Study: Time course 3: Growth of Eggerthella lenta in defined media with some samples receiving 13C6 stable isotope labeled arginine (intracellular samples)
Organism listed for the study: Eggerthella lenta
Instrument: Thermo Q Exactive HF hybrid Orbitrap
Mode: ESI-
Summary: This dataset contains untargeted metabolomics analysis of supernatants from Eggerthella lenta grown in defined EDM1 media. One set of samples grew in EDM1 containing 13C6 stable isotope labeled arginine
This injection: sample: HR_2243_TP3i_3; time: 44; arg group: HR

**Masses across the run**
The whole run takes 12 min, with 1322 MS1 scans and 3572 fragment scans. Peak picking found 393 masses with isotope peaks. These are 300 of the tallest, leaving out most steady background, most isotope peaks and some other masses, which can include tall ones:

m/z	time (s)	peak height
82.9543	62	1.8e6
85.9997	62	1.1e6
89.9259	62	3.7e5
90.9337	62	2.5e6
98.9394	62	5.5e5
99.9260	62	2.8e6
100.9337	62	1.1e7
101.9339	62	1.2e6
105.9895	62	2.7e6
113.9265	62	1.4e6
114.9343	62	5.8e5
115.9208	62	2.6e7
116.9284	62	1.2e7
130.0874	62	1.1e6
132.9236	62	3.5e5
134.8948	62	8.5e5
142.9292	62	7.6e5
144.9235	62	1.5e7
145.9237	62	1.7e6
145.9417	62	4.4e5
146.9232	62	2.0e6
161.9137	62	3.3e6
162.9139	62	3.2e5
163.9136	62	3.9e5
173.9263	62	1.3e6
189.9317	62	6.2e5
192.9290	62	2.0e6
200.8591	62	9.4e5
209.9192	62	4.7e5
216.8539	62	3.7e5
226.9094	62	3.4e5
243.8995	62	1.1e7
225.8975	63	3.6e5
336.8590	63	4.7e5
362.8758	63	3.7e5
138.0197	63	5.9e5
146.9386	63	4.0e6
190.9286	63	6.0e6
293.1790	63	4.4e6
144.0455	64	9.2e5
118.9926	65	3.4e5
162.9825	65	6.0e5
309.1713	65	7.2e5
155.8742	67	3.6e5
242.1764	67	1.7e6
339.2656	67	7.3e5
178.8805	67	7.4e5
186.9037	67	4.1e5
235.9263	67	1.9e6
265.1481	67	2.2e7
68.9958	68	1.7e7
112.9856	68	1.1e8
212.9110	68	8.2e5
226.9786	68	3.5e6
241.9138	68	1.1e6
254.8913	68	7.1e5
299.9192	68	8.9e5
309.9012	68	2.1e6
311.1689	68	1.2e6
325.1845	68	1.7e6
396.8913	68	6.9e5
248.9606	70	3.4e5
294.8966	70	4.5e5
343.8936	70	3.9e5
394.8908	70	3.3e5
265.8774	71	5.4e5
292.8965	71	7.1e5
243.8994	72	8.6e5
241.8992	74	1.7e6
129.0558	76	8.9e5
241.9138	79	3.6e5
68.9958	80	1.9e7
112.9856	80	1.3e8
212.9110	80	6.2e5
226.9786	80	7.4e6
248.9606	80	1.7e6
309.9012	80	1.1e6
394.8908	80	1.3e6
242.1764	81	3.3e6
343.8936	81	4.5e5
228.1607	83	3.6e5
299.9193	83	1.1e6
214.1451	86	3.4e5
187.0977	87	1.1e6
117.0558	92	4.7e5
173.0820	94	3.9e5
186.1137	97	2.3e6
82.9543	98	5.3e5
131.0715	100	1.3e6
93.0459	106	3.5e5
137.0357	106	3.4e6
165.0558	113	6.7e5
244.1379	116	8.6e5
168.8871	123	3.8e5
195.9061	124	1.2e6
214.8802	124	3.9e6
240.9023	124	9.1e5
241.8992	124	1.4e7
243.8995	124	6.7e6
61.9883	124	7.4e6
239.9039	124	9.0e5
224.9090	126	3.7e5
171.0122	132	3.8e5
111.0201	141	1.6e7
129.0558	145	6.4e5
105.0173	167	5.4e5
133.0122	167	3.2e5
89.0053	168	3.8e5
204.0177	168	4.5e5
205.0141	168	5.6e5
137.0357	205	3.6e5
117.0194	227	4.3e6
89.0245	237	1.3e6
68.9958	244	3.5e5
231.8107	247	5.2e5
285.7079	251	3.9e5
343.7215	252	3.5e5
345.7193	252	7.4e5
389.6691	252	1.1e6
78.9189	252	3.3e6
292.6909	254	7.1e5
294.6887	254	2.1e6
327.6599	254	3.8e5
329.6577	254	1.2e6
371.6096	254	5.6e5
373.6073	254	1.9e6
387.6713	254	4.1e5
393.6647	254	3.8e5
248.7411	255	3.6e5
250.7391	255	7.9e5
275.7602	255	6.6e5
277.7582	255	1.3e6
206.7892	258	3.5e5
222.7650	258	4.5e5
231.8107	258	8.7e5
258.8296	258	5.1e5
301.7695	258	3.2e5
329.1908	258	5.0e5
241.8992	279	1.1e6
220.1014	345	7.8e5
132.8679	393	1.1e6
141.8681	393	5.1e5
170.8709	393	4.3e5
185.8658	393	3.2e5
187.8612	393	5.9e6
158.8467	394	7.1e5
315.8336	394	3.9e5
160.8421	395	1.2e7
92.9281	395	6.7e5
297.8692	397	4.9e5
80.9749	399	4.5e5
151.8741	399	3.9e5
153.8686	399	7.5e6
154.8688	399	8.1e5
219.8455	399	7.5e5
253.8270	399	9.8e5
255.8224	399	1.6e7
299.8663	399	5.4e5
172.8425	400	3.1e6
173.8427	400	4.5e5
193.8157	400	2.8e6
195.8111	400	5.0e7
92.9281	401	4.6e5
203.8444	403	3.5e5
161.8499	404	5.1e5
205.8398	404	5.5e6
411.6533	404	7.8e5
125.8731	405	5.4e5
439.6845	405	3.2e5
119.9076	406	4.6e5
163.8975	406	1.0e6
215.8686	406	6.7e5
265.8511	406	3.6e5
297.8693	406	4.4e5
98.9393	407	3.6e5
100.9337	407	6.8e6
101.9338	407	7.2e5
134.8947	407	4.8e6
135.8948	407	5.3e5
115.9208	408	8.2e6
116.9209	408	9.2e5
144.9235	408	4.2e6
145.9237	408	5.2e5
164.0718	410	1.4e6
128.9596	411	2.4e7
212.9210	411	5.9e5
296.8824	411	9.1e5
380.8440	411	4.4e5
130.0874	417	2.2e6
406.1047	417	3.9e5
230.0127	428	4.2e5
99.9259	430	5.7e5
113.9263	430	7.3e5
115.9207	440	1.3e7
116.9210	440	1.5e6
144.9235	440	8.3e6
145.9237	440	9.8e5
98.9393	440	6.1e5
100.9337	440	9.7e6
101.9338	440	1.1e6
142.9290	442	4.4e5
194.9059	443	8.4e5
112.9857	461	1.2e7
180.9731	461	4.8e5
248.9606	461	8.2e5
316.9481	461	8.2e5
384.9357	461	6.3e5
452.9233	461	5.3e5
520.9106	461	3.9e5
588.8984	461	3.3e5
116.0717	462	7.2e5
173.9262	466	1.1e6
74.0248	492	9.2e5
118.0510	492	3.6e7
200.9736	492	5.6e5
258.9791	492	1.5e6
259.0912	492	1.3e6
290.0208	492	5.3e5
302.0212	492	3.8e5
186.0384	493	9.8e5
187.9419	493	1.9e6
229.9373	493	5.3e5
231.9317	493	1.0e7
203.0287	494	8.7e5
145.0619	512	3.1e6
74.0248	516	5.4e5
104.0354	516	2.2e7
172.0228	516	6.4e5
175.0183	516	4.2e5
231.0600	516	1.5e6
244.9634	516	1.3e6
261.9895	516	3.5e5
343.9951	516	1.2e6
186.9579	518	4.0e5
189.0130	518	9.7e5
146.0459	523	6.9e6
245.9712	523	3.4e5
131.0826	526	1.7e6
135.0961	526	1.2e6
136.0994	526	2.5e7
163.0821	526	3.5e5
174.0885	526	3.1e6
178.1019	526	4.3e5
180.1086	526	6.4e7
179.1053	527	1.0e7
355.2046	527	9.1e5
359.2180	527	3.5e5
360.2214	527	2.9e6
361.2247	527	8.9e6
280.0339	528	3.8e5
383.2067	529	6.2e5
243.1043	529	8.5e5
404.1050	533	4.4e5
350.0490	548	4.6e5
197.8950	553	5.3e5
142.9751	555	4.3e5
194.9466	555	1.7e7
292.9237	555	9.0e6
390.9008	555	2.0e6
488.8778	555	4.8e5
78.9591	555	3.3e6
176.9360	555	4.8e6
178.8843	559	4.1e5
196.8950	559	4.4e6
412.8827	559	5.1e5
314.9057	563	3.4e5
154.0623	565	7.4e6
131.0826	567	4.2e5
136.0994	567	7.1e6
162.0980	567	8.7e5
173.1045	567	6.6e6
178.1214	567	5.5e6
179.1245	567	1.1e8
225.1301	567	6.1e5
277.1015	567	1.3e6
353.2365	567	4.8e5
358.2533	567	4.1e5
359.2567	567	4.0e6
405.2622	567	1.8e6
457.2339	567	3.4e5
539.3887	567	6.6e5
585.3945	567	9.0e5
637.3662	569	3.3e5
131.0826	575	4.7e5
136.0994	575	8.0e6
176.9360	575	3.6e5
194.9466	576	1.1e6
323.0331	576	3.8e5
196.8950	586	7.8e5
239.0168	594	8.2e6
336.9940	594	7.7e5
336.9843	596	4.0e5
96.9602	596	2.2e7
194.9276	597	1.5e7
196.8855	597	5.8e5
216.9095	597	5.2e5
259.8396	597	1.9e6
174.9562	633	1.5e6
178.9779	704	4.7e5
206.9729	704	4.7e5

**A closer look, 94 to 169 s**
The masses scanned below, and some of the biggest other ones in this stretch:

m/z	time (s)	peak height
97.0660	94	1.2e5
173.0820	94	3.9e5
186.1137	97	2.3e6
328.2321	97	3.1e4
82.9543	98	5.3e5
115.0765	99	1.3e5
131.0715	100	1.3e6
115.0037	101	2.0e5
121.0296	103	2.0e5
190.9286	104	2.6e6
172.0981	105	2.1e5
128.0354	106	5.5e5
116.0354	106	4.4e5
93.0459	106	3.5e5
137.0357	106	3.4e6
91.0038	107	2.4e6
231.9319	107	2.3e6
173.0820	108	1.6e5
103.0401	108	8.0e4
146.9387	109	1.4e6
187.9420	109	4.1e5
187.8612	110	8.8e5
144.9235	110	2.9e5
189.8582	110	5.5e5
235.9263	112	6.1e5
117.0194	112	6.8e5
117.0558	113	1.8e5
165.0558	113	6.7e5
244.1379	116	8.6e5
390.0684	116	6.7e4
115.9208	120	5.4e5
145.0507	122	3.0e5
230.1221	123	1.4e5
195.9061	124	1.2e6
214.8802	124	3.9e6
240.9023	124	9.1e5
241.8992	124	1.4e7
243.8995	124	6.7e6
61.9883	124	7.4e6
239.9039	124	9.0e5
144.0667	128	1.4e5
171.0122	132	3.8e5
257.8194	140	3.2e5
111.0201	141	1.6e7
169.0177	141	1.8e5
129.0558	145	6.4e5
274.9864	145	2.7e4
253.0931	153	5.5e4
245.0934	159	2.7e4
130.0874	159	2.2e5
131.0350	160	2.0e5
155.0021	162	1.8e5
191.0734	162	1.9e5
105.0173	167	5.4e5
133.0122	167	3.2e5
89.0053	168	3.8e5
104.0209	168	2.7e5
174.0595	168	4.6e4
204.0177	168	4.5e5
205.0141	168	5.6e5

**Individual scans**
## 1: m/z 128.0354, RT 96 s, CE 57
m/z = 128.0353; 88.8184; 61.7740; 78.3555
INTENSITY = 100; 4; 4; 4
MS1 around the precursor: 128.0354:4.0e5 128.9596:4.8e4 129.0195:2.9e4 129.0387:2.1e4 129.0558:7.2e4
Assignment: Best ion formula, uncertain: C5H6NO3-. This scan alone may not settle the call.

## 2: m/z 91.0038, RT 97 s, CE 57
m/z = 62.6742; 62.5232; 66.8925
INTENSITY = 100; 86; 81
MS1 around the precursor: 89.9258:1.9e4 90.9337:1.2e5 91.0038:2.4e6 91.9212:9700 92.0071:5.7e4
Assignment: Best ion formula, uncertain: C2H3O4-. This scan alone may not settle the call.

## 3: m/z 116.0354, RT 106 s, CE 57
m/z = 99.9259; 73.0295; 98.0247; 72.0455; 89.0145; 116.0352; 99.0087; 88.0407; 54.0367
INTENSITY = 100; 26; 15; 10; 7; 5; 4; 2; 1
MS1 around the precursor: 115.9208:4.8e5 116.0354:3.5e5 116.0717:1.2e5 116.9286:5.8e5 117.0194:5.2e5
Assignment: The ion is C4H6NO3-. Much of the strong signal is not assigned to this ion. The spectrum may be mixed.

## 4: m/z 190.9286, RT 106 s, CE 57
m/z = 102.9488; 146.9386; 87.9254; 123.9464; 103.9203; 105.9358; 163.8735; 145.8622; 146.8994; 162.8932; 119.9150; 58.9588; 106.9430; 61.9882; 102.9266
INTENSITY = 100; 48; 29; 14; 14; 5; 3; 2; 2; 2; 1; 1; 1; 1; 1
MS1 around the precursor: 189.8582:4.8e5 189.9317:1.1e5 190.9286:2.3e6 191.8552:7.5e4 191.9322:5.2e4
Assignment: Reads as inorganic or metal-containing ion.

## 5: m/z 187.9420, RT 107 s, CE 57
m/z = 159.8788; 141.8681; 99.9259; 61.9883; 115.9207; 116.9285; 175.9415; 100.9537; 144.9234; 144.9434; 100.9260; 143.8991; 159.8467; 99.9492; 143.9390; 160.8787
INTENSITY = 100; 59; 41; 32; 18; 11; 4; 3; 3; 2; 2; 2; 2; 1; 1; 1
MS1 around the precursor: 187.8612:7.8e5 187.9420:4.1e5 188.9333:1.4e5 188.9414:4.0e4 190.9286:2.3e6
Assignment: Reads as inorganic or metal-containing ion. The spectrum may be mixed.

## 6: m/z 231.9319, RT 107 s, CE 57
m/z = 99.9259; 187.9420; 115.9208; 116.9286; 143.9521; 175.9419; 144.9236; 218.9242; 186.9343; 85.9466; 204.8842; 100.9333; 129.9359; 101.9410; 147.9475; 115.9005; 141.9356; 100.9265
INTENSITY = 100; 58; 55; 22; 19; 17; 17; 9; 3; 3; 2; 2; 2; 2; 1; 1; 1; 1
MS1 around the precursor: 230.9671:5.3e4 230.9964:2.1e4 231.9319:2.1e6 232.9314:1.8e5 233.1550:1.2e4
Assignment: Reads as inorganic or metal-containing ion.

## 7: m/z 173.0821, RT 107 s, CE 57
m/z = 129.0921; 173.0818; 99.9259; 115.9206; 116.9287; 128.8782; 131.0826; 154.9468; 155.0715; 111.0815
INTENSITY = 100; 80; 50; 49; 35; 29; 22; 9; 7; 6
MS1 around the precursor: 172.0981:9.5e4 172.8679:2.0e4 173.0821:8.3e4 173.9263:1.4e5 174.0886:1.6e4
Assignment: C8H13O4-; most likely C8H14O4 as [M-H]-. No structure assigned. Much of the strong signal is not assigned to this ion.

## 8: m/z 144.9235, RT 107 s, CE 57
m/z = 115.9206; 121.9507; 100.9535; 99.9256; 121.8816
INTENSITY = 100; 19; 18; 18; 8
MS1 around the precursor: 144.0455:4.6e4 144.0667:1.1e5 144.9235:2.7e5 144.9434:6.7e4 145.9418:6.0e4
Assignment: Reads as inorganic or metal-containing ion.

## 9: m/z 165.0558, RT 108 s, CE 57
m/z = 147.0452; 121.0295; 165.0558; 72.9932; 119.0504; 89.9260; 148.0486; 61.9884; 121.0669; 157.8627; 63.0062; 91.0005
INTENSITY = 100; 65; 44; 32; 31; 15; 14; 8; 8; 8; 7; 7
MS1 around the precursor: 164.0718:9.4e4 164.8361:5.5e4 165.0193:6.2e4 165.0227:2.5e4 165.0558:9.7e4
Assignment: The ion is C9H9O3-. This scan alone may not settle the call. The spectrum may be mixed.
Assigned peaks: m/z 72.9932 C2HO3- (C7H8 lost); m/z 119.0504 C8H7O- (CH2O2 lost); m/z 121.0295 C7H5O2- (C2H4O lost); m/z 121.0669 C8H9O- (CO2 lost); m/z 147.0452 C9H7O2- (H2O lost); m/z 165.0558 C9H9O3- (precursor)

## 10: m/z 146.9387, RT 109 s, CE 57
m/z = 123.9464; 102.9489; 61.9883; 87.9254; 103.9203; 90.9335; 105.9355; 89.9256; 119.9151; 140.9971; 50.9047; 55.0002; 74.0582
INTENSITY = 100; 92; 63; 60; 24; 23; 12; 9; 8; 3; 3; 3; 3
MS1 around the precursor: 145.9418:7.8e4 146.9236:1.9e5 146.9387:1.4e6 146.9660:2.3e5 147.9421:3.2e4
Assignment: Reads as inorganic or metal-containing ion.

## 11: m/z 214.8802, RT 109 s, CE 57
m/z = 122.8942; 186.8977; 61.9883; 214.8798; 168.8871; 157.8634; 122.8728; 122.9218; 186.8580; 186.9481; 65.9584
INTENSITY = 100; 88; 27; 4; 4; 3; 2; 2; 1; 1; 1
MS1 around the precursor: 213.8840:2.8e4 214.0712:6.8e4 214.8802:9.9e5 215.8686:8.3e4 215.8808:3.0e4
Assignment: Reads as inorganic or metal-containing ion.

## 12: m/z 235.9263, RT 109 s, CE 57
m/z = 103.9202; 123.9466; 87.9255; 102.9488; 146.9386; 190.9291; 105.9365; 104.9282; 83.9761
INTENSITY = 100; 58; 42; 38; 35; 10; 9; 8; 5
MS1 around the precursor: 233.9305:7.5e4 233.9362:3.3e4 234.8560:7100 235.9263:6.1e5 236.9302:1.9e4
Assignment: Reads as inorganic or metal-containing ion.

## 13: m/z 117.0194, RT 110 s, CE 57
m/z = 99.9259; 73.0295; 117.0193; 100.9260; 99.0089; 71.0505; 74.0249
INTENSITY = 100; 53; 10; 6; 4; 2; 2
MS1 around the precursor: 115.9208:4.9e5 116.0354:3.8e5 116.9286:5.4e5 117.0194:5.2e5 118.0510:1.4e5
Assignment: [M-H]- of C4H6O4, probably Succinic acid, O=C(O)CCC(=O)O. The spectrum may be mixed.

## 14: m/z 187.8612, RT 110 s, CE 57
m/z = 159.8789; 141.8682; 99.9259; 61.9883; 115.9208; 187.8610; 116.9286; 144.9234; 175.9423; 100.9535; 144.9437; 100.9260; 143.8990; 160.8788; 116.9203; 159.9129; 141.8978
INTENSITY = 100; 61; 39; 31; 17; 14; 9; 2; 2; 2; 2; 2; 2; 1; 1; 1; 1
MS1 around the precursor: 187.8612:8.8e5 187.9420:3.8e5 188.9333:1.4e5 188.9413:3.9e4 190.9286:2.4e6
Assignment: Reads as inorganic or metal-containing ion.

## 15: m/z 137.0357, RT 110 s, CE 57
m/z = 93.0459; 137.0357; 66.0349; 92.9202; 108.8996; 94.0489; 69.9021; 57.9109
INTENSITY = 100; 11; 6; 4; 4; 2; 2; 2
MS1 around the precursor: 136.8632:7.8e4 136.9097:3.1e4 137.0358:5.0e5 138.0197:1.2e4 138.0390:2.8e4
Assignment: C6H5N2O2-; most likely C6H6N2O2 as [M-H]-. No structure assigned.
Candidates for C6H6N2O2 [M-H]-, with the chance of each: Urocanic acid, O=C(O)C=Cc1cnc[nH]1: 14%; 2-aminonicotinic acid, Nc1ncccc1C(=O)O: 6%; 2-(2H-pyrimidin-5-ylidene)acetic acid, O=C(O)C=C1C=NCN=C1: 5%; 1H-1,4-diazepine-2-carboxylic acid, O=C(O)C1=CN=CC=CN1: 4%; not listed: 71%
Assigned peaks: m/z 66.0349 C4H4N- (C2HNO2 lost); m/z 93.0459 C5H5N2- (CO2 lost); m/z 137.0357 C6H5N2O2- (precursor)

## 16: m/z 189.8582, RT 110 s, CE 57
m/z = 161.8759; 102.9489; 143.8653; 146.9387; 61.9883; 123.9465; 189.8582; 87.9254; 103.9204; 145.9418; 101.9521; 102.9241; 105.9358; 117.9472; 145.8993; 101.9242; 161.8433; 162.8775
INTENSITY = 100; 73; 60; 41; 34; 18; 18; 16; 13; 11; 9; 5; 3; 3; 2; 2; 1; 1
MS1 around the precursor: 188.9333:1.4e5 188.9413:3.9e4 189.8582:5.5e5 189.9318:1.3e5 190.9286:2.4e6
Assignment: Reads as inorganic or metal-containing ion.

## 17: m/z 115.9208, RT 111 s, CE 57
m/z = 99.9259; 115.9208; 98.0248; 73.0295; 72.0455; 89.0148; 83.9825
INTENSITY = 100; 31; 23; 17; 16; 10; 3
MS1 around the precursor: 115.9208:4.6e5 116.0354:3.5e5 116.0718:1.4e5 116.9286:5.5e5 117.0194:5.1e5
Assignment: Unknown. The spectrum may be mixed.

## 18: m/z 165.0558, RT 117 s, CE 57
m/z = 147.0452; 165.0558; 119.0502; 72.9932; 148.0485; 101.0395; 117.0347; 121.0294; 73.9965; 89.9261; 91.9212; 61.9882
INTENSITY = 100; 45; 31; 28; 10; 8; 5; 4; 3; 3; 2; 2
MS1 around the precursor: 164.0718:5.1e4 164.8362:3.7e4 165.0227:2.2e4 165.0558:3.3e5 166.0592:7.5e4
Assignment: [M-H]-, C9H10O3, O=C(O)C(O)Cc1ccccc1, 3-phenyllactic acid [level 2]. Belongs to Phenylpropanoic acids.
Assigned peaks: m/z 72.9932 C2HO3- (C7H8 lost); m/z 101.0395 C8H5- (CH2O2 + H2O lost); m/z 117.0347 C8H5O- (CH4O2 lost); m/z 119.0502 C8H7O- (CH2O2 lost); m/z 147.0452 C9H7O2- (H2O lost); m/z 165.0558 C9H9O3- (precursor)

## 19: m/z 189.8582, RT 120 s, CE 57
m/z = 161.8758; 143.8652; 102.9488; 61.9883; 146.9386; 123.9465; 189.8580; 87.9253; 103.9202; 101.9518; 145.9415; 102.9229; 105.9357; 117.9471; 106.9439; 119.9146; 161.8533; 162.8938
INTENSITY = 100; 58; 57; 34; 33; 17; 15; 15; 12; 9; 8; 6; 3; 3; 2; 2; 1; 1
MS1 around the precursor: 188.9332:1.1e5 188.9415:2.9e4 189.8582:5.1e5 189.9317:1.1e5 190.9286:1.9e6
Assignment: Reads as inorganic or metal-containing ion.

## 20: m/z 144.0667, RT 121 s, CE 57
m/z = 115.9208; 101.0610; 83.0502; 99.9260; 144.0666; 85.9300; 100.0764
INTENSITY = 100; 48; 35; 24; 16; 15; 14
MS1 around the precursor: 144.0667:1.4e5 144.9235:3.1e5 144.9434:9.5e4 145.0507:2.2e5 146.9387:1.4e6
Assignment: C6H10NO3-; most likely C6H11NO3 as [M-H]-. No structure assigned.

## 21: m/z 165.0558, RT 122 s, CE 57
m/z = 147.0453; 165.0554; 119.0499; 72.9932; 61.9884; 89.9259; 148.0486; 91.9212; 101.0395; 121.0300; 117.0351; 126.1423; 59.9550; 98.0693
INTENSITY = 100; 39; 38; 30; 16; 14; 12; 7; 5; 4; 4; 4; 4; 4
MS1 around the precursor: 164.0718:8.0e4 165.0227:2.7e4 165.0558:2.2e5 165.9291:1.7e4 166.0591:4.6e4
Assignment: The ion is C9H9O3-.
Assigned peaks: m/z 72.9932 C2HO3- (C7H8 lost); m/z 101.0395 C8H5- (CH2O2 + H2O lost); m/z 117.0351 C8H5O- (CH4O2 lost); m/z 119.0499 C8H7O- (CH2O2 lost); m/z 121.0300 C7H5O2- (C2H4O lost); m/z 147.0453 C9H7O2- (H2O lost); m/z 165.0554 C9H9O3- (precursor)

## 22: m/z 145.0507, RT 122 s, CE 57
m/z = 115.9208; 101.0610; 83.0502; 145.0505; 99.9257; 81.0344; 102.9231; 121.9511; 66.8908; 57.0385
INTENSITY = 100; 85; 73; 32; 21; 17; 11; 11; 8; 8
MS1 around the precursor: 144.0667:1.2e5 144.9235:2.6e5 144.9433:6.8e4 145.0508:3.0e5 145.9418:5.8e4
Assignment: The ion is C6H9O4-. Likely class: Fatty Acyls. This scan alone may not settle the call. The spectrum may be mixed.
Assigned peaks: m/z 81.0344 C5H5O- (CH2O2 + H2O lost); m/z 83.0502 C5H7O- (CH2O3 lost); m/z 101.0610 C5H9O2- (CO2 lost); m/z 145.0505 C6H9O4- (precursor)

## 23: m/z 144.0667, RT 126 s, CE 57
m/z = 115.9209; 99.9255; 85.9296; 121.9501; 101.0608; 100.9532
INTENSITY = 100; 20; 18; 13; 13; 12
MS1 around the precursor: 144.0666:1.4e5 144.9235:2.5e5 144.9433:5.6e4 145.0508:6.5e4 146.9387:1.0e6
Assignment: The ion is C6H10NO3-. This scan alone may not settle the call. Much of the strong signal is not assigned to this ion.

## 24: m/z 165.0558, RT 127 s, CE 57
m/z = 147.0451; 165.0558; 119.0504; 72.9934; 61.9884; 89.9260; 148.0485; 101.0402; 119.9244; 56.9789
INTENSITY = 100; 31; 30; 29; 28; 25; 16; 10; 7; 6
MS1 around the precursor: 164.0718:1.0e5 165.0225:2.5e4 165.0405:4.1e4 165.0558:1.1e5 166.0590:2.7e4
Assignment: The ion is C9H9O3-.
Assigned peaks: m/z 72.9934 C2HO3- (C7H8 lost); m/z 101.0402 C8H5- (CH2O2 + H2O lost); m/z 119.0504 C8H7O- (CH2O2 lost); m/z 147.0451 C9H7O2- (H2O lost); m/z 165.0558 C9H9O3- (precursor)

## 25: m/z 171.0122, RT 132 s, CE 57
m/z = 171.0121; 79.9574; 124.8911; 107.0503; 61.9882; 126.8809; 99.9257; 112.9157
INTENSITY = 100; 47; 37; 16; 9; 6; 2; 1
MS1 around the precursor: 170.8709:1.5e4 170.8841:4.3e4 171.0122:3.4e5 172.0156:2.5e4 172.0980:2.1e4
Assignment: The ion is C7H7O3S-. Likely class: Benzene and substituted derivatives.
Assigned peaks: m/z 107.0503 C7H7O- (O2S lost); m/z 171.0121 C7H7O3S- (precursor)

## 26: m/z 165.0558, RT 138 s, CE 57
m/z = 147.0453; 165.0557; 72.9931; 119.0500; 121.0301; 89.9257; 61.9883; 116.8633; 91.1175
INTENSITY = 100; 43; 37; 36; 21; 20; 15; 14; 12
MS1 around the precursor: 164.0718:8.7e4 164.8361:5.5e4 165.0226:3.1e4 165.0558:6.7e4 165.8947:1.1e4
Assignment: The ion is C9H9O3-.
Assigned peaks: m/z 72.9931 C2HO3- (C7H8 lost); m/z 119.0500 C8H7O- (CH2O2 lost); m/z 121.0301 C7H5O2- (C2H4O lost); m/z 147.0453 C9H7O2- (H2O lost); m/z 165.0557 C9H9O3- (precursor)

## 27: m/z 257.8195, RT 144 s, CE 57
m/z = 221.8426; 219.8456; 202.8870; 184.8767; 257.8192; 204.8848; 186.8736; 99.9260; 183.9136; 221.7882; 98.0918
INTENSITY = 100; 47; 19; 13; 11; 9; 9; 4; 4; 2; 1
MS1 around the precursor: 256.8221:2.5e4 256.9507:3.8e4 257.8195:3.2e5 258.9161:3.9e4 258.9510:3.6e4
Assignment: Reads as inorganic or metal-containing ion.

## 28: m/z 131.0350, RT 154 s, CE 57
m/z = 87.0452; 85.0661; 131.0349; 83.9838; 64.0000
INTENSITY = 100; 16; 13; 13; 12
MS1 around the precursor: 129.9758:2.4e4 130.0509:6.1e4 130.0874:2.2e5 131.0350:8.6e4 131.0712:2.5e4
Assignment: C5H7O4-; most likely C5H8O4 as [M-H]-. No structure assigned.
Candidates for C5H8O4 [M-H]-, with the chance of each: 2-hydroxy-2-methyl-3-oxobutanoic acid, CC(=O)C(C)(O)C(=O)O: 7%; 5-hydroxy-3-oxopentanoic acid, O=C(O)CC(=O)CCO: 6%; Glutaric acid, O=C(O)CCCC(=O)O: 5%; not listed: 82%
Assigned peaks: m/z 87.0452 C4H7O2- (CO2 lost); m/z 131.0349 C5H7O4- (precursor)

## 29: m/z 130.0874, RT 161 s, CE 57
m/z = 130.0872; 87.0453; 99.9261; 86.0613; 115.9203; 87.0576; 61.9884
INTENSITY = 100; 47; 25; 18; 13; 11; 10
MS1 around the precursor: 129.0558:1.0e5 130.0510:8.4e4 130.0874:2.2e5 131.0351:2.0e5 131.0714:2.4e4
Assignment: The ion is C6H12NO2-.
Assigned peaks: m/z 86.0613 C4H8NO- (C2H4O lost); m/z 87.0453 C4H7O2- (C2H5N lost); m/z 130.0872 C6H12NO2- (precursor)

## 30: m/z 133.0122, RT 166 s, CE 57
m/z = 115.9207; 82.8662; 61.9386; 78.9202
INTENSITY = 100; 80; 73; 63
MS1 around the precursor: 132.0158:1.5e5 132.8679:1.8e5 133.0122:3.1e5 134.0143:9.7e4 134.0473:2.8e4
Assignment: Reads as inorganic or metal-containing ion.

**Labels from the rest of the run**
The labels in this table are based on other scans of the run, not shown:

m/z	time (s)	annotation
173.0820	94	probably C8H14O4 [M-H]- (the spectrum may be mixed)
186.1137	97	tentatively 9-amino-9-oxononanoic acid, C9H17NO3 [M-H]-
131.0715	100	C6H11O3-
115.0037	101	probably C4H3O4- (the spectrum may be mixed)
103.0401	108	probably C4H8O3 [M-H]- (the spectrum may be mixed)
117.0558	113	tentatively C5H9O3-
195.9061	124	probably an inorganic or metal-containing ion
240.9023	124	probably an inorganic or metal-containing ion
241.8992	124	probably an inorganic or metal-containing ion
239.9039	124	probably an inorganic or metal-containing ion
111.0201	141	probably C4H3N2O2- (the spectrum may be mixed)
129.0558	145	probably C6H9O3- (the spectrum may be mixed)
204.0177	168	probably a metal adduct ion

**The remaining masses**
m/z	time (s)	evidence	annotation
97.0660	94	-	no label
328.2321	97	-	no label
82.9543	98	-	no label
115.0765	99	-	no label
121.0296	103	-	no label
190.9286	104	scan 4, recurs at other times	probably an inorganic or metal-containing ion (perhaps background, or a peak's tail)
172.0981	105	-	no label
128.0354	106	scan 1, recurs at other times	tentatively C5H6NO3- (perhaps background, or a peak's tail)
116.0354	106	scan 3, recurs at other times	probably C4H6NO3- (the spectrum may be mixed) (perhaps background, or a peak's tail)
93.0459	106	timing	probably an in-source fragment of the molecule that gives 137.0357 (C6H6N2O2)
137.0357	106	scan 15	probably C6H6N2O2 [M-H]-
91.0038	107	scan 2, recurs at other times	tentatively C2H3O4- (perhaps background, or a peak's tail)
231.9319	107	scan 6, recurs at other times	probably an inorganic or metal-containing ion (perhaps background, or a peak's tail)
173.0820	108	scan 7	probably C8H14O4 [M-H]- (the spectrum may be mixed)
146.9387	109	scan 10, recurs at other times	probably an inorganic or metal-containing ion (perhaps background, or a peak's tail)
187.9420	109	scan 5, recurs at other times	probably an inorganic or metal-containing ion (perhaps background, or a peak's tail)
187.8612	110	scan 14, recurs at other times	probably an inorganic or metal-containing ion (perhaps background, or a peak's tail)
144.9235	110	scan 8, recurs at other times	probably an inorganic or metal-containing ion (perhaps background, or a peak's tail)
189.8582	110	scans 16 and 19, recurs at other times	probably an inorganic or metal-containing ion (perhaps background, or a peak's tail)
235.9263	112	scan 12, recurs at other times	probably an inorganic or metal-containing ion (perhaps background, or a peak's tail)
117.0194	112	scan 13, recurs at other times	likely Succinic acid, C4H6O4 [M-H]- (the spectrum may be mixed) (perhaps background, or a peak's tail)
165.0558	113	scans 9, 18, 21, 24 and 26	putatively 3-phenyllactic acid, C9H10O3 [M-H]-
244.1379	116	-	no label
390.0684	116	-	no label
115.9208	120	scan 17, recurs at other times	no label (perhaps background, or a peak's tail)
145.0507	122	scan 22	probably C6H9O4- (the spectrum may be mixed)
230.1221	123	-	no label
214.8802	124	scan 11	probably an inorganic or metal-containing ion
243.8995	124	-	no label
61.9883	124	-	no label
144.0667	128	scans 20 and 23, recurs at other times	probably C6H11NO3 [M-H]- (perhaps background, or a peak's tail)
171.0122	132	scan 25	C7H7O3S-
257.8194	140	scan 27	probably an inorganic or metal-containing ion
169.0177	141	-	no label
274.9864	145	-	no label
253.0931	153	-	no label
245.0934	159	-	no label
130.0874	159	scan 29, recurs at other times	C6H12NO2- (perhaps background, or a peak's tail)
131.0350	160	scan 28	probably C5H8O4 [M-H]-
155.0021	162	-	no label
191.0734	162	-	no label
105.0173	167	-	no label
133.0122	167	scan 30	probably an inorganic or metal-containing ion
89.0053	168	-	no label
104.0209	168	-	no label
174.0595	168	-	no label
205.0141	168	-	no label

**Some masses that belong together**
- At 106 s, 2 masses probably come from one molecule, C6H6N2O2: 137.0357 [M-H]- and 93.0459 fragment.